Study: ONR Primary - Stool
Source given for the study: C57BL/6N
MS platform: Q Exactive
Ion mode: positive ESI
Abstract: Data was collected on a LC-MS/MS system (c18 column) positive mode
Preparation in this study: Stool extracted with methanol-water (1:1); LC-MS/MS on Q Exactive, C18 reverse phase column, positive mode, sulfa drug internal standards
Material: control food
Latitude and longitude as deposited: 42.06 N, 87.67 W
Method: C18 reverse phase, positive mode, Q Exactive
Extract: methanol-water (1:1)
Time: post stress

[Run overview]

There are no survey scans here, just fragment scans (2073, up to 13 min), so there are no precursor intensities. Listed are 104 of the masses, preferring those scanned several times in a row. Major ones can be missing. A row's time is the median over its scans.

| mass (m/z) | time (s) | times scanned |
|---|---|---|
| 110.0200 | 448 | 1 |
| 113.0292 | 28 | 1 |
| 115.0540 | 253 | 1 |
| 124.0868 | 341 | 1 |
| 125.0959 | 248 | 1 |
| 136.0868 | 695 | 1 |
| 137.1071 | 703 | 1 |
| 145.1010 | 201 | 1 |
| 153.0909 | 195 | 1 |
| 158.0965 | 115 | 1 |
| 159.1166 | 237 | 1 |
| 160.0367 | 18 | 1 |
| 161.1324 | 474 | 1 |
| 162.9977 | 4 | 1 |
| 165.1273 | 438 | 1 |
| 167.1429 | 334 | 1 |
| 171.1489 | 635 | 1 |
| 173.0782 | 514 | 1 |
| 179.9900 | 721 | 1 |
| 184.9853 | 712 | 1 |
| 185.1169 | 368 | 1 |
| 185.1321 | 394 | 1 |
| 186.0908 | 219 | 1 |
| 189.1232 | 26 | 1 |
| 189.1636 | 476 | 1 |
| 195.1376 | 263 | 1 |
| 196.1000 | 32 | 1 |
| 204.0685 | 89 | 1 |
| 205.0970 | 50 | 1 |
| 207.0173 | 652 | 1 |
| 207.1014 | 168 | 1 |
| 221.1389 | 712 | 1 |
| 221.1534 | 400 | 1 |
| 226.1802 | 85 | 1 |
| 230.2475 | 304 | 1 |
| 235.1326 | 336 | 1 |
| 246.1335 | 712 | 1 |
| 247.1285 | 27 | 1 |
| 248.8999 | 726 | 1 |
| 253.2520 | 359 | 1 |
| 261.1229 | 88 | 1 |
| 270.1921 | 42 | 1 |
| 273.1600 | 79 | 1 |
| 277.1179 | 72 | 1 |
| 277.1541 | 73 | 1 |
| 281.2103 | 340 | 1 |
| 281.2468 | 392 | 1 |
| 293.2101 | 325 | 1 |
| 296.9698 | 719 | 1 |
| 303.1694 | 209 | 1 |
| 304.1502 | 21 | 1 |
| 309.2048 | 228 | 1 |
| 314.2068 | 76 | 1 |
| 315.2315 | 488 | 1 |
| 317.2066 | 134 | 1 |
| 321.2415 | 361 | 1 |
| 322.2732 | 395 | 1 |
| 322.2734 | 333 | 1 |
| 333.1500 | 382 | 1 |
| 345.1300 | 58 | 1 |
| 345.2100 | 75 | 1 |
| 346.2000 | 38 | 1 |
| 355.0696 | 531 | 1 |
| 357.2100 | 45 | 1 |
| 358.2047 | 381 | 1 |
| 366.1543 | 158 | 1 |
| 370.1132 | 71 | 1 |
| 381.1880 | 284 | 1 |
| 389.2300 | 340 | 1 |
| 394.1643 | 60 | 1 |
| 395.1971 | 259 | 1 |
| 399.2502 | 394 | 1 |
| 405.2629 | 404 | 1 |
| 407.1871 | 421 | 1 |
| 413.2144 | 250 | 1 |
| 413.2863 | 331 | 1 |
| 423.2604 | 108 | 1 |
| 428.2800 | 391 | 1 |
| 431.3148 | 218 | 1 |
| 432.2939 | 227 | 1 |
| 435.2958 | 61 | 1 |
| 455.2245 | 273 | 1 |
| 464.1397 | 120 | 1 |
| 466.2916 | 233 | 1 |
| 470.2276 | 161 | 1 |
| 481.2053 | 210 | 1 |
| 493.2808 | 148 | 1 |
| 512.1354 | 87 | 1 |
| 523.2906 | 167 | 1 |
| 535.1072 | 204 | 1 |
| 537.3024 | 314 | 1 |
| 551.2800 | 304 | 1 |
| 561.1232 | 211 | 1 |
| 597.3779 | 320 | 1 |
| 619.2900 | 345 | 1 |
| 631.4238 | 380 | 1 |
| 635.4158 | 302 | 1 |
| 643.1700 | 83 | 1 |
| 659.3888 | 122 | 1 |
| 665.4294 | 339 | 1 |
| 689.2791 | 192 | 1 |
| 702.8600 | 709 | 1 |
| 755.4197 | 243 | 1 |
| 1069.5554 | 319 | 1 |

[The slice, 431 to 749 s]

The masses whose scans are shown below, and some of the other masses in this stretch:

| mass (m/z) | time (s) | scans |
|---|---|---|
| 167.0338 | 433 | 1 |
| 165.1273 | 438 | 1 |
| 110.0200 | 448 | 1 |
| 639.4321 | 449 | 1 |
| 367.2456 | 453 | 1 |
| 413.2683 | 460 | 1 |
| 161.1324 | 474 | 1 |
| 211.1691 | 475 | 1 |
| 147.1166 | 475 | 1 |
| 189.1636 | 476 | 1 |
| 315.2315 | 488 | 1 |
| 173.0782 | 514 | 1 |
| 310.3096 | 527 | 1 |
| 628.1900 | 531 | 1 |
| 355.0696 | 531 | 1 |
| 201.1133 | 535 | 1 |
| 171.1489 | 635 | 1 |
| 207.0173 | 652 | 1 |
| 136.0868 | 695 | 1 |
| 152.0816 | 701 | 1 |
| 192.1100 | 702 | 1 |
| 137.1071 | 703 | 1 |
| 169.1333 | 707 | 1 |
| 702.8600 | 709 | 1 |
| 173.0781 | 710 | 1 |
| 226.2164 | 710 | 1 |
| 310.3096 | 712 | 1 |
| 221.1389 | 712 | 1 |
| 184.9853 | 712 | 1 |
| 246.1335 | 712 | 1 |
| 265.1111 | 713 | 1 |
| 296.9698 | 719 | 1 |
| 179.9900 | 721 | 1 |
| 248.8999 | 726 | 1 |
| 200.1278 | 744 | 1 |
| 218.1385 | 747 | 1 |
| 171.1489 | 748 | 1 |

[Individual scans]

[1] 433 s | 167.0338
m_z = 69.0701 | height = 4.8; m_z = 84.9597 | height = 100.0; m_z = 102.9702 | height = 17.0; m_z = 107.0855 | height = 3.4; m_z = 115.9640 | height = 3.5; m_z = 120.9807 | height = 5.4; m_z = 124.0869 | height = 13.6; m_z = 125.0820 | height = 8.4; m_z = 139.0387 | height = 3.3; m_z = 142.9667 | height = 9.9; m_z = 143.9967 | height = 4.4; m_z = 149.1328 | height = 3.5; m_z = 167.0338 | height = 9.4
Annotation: Likely calcium adduct ion: CaC3H10N3ONa+. Estimated probability 0.67.

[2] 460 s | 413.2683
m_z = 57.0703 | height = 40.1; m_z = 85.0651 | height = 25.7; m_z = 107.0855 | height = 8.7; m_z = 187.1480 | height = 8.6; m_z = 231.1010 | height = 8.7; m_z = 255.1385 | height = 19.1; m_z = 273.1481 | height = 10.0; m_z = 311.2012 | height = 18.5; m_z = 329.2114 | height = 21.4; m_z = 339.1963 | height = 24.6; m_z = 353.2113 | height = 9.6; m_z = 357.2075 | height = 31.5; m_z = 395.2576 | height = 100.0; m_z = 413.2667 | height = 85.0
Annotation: Ion C26H37O4+, likely [M+H]+ of C26H36O4; structure open. Estimated probability 0.81.
Peak formulas, by exact mass: 413.2667 C26H37O4+ (precursor) | 395.2576 C26H35O3+ | 353.2113 C23H29O3+ | 339.1963 C22H27O3+ | 329.2114 C21H29O3+ | 311.2012 C21H27O2+ | 273.1481 C17H21O3+ | 255.1385 C17H19O2+ | 231.1010 C14H15O3+ | 187.1480 C14H19+ | 107.0855 C8H11+ | 85.0651 C5H9O+ | 57.0703 C4H9+
Ranked candidates for C26H36O4 [M+H]+: C=C(C)C1CC23C(=O)C(C(=O)CC(C)C)=C(O)C(CC=C(C)C)(CC2C1(C)C)C3=O (0.08) | C=C(C)C1CC23C(=O)C(C(=O)C(C)CC)=C(O)C(CC=C(C)C)(CC2C1(C)C)C3=O (0.08) | C=C(CCC=C(C)C)C1CC23C(=O)C(C(=O)C(C)C)=C(O)C(C)(CC2C1(C)C)C3=O (0.04) | something else (0.80)

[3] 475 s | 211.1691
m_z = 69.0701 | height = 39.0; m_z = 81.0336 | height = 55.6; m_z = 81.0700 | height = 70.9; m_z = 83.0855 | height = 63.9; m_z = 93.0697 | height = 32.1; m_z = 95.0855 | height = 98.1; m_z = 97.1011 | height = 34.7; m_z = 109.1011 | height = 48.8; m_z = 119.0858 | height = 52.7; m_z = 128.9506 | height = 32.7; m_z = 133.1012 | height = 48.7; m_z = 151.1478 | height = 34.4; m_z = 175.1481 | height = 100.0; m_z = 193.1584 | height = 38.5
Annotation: Likely the lipid FA 13:1;O (C13H24O3, [M+H-H2O]+). Estimated probability 0.72.
Peak formulas, by exact mass: 193.1584 C13H21O+ | 175.1481 C13H19+ | 151.1478 C11H19+ | 133.1012 C10H13+ | 109.1011 C8H13+ | 97.1011 C7H13+ | 95.0855 C7H11+ | 93.0697 C7H9+ | 83.0855 C6H11+ | 81.0700 C6H9+ | 81.0336 C5H5O+ | 69.0701 C5H9+

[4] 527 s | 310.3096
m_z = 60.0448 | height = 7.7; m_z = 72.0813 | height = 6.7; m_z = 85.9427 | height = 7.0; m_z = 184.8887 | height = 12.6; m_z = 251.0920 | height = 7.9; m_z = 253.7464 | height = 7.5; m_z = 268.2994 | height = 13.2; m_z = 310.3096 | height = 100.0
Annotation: Ion C20H40NO+, likely [M+H]+ of C20H39NO; structure open.

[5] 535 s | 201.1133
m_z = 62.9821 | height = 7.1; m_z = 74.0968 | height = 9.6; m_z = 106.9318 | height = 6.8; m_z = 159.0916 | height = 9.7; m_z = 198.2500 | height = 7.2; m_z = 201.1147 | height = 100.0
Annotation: Best ion formula, uncertain: C11H13N4+.

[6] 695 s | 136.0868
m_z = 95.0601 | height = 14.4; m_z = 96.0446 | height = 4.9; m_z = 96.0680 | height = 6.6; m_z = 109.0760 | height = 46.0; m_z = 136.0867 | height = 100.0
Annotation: The ion is C7H10N3+. Estimated probability 1.00.
Peak formulas, by exact mass: 136.0867 C7H10N3+ (precursor) | 109.0760 C6H9N2+ | 95.0601 C5H7N2+

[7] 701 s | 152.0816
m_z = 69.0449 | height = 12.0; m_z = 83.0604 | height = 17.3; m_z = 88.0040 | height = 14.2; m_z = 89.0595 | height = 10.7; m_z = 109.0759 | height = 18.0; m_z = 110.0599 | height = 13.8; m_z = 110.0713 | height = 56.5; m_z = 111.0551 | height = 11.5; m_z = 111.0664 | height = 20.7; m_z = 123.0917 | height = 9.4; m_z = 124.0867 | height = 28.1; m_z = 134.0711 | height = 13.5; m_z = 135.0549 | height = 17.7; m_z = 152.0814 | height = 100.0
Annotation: The ion is C7H10N3O+. Estimated probability 1.00.
Peak formulas, by exact mass: 152.0814 C7H10N3O+ (precursor) | 135.0549 C7H7N2O+ | 134.0711 C7H8N3+ | 124.0867 C6H10N3+ | 111.0551 C5H7N2O+ | 110.0713 C5H8N3+ | 110.0599 C6H8NO+ | 109.0759 C6H9N2+ | 83.0604 C4H7N2+ | 69.0449 C3H5N2+

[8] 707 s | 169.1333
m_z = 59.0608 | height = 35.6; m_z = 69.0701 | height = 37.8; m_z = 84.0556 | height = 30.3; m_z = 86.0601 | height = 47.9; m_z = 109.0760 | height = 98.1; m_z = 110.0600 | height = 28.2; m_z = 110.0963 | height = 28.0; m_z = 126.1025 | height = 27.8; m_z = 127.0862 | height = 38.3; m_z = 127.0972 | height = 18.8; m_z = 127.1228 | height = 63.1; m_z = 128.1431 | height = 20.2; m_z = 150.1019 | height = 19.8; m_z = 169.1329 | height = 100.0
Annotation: Ion C9H17N2O+, likely [M+H]+ of C9H16N2O; structure open. Estimated probability 0.81.
Peak formulas, by exact mass: 169.1329 C9H17N2O+ (precursor) | 127.1228 C7H15N2+ | 127.0862 C6H11N2O+ | 110.0963 C7H12N+ | 110.0600 C6H8NO+ | 109.0760 C6H9N2+ | 86.0601 C4H8NO+ | 69.0701 C5H9+ | 59.0608 C2H7N2+

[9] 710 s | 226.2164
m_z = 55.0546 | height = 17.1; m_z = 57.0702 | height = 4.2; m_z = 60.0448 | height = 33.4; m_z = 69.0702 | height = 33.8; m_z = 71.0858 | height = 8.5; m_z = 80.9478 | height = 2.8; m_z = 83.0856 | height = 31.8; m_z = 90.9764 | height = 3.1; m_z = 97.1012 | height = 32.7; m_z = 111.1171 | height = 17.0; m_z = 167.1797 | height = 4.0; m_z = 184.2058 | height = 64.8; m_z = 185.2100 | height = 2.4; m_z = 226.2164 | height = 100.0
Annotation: The ion is C14H28NO+. Estimated probability 1.00.
Peak formulas, by exact mass: 226.2164 C14H28NO+ (precursor) | 184.2058 C12H26N+ | 167.1797 C12H23+ | 111.1171 C8H15+ | 97.1012 C7H13+ | 83.0856 C6H11+ | 71.0858 C5H11+ | 69.0702 C5H9+ | 60.0448 C2H6NO+ | 57.0702 C4H9+ | 55.0546 C4H7+

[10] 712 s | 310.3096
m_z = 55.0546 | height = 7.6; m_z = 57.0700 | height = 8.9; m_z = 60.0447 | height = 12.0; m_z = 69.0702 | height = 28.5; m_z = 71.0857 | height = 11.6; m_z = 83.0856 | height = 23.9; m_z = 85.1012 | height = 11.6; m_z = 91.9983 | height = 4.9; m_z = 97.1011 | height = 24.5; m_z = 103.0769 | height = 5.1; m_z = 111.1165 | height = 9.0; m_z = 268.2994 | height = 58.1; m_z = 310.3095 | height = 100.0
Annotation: The ion is C20H40NO+. Estimated probability 1.00.
Peak formulas, by exact mass: 310.3095 C20H40NO+ (precursor) | 268.2994 C18H38N+ | 111.1165 C8H15+ | 97.1011 C7H13+ | 85.1012 C6H13+ | 83.0856 C6H11+ | 71.0857 C5H11+ | 69.0702 C5H9+ | 60.0447 C2H6NO+ | 57.0700 C4H9+ | 55.0546 C4H7+

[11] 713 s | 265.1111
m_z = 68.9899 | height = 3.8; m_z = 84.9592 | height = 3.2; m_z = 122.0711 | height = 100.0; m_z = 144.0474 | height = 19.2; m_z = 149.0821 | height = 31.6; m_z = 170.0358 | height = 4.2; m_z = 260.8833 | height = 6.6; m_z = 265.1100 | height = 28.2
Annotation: The ion is C12H17N4OS+. Estimated probability 1.00. Class: Diazines.
Peak formulas, by exact mass: 265.1100 C12H17N4OS+ (precursor) | 149.0821 C7H9N4+ | 144.0474 C6H10NOS+ | 122.0711 C6H8N3+

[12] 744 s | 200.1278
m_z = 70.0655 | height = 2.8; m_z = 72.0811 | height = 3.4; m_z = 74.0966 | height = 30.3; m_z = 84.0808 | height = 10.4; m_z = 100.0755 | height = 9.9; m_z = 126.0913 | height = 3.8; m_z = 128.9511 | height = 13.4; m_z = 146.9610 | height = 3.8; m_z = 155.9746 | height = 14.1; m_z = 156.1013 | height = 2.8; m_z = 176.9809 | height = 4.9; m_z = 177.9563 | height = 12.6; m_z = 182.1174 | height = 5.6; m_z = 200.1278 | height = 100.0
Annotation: The ion is C10H18NO3+. Estimated probability 0.97.
Peak formulas, by exact mass: 200.1278 C10H18NO3+ (precursor) | 182.1174 C10H16NO2+ | 156.1013 C8H14NO2+ | 126.0913 C7H12NO+ | 100.0755 C5H10NO+ | 84.0808 C5H10N+ | 74.0966 C4H12N+ | 72.0811 C4H10N+ | 70.0655 C4H8N+

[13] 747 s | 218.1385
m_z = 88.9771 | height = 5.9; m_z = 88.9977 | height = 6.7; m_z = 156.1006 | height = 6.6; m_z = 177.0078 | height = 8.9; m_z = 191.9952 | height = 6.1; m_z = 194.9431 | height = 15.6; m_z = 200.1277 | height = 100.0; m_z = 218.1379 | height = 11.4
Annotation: The ion is C10H20NO4+. Estimated probability 0.97.
Peak formulas, by exact mass: 218.1379 C10H20NO4+ (precursor) | 200.1277 C10H18NO3+

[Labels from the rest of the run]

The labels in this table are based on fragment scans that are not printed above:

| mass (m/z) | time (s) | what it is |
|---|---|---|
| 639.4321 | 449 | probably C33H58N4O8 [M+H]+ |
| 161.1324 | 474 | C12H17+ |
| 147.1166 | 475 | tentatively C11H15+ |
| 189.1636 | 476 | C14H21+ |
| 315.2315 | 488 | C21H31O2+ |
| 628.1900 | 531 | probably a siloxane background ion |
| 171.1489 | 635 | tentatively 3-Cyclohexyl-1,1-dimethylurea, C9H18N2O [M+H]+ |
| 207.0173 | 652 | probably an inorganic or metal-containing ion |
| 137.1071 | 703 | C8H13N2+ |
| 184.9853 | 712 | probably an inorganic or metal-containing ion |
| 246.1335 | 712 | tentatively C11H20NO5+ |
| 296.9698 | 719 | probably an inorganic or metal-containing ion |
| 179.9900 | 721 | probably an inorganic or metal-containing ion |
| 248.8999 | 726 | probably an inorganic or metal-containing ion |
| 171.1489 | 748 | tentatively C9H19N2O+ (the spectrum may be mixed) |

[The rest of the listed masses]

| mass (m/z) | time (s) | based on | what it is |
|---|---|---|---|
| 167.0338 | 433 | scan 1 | probably a calcium adduct ion |
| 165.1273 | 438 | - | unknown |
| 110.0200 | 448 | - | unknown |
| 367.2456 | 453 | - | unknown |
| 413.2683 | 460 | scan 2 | probably C26H36O4 [M+H]+ |
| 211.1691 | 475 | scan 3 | likely FA 13:1;O, C13H24O3 [M+H-H2O]+ |
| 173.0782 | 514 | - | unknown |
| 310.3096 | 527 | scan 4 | probably C20H39NO [M+H]+ |
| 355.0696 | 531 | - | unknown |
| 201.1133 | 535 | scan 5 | tentatively C11H13N4+ |
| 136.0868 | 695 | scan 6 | C7H10N3+ |
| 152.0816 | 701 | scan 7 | C7H10N3O+ |
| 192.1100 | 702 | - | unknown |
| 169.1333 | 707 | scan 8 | probably C9H16N2O [M+H]+ |
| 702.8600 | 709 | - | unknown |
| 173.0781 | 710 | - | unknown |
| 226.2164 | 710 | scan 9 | C14H28NO+ |
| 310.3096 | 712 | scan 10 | C20H40NO+ |
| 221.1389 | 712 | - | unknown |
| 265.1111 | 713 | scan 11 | C12H17N4OS+ |
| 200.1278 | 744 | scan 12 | C10H18NO3+ |
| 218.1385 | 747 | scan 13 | C10H20NO4+ |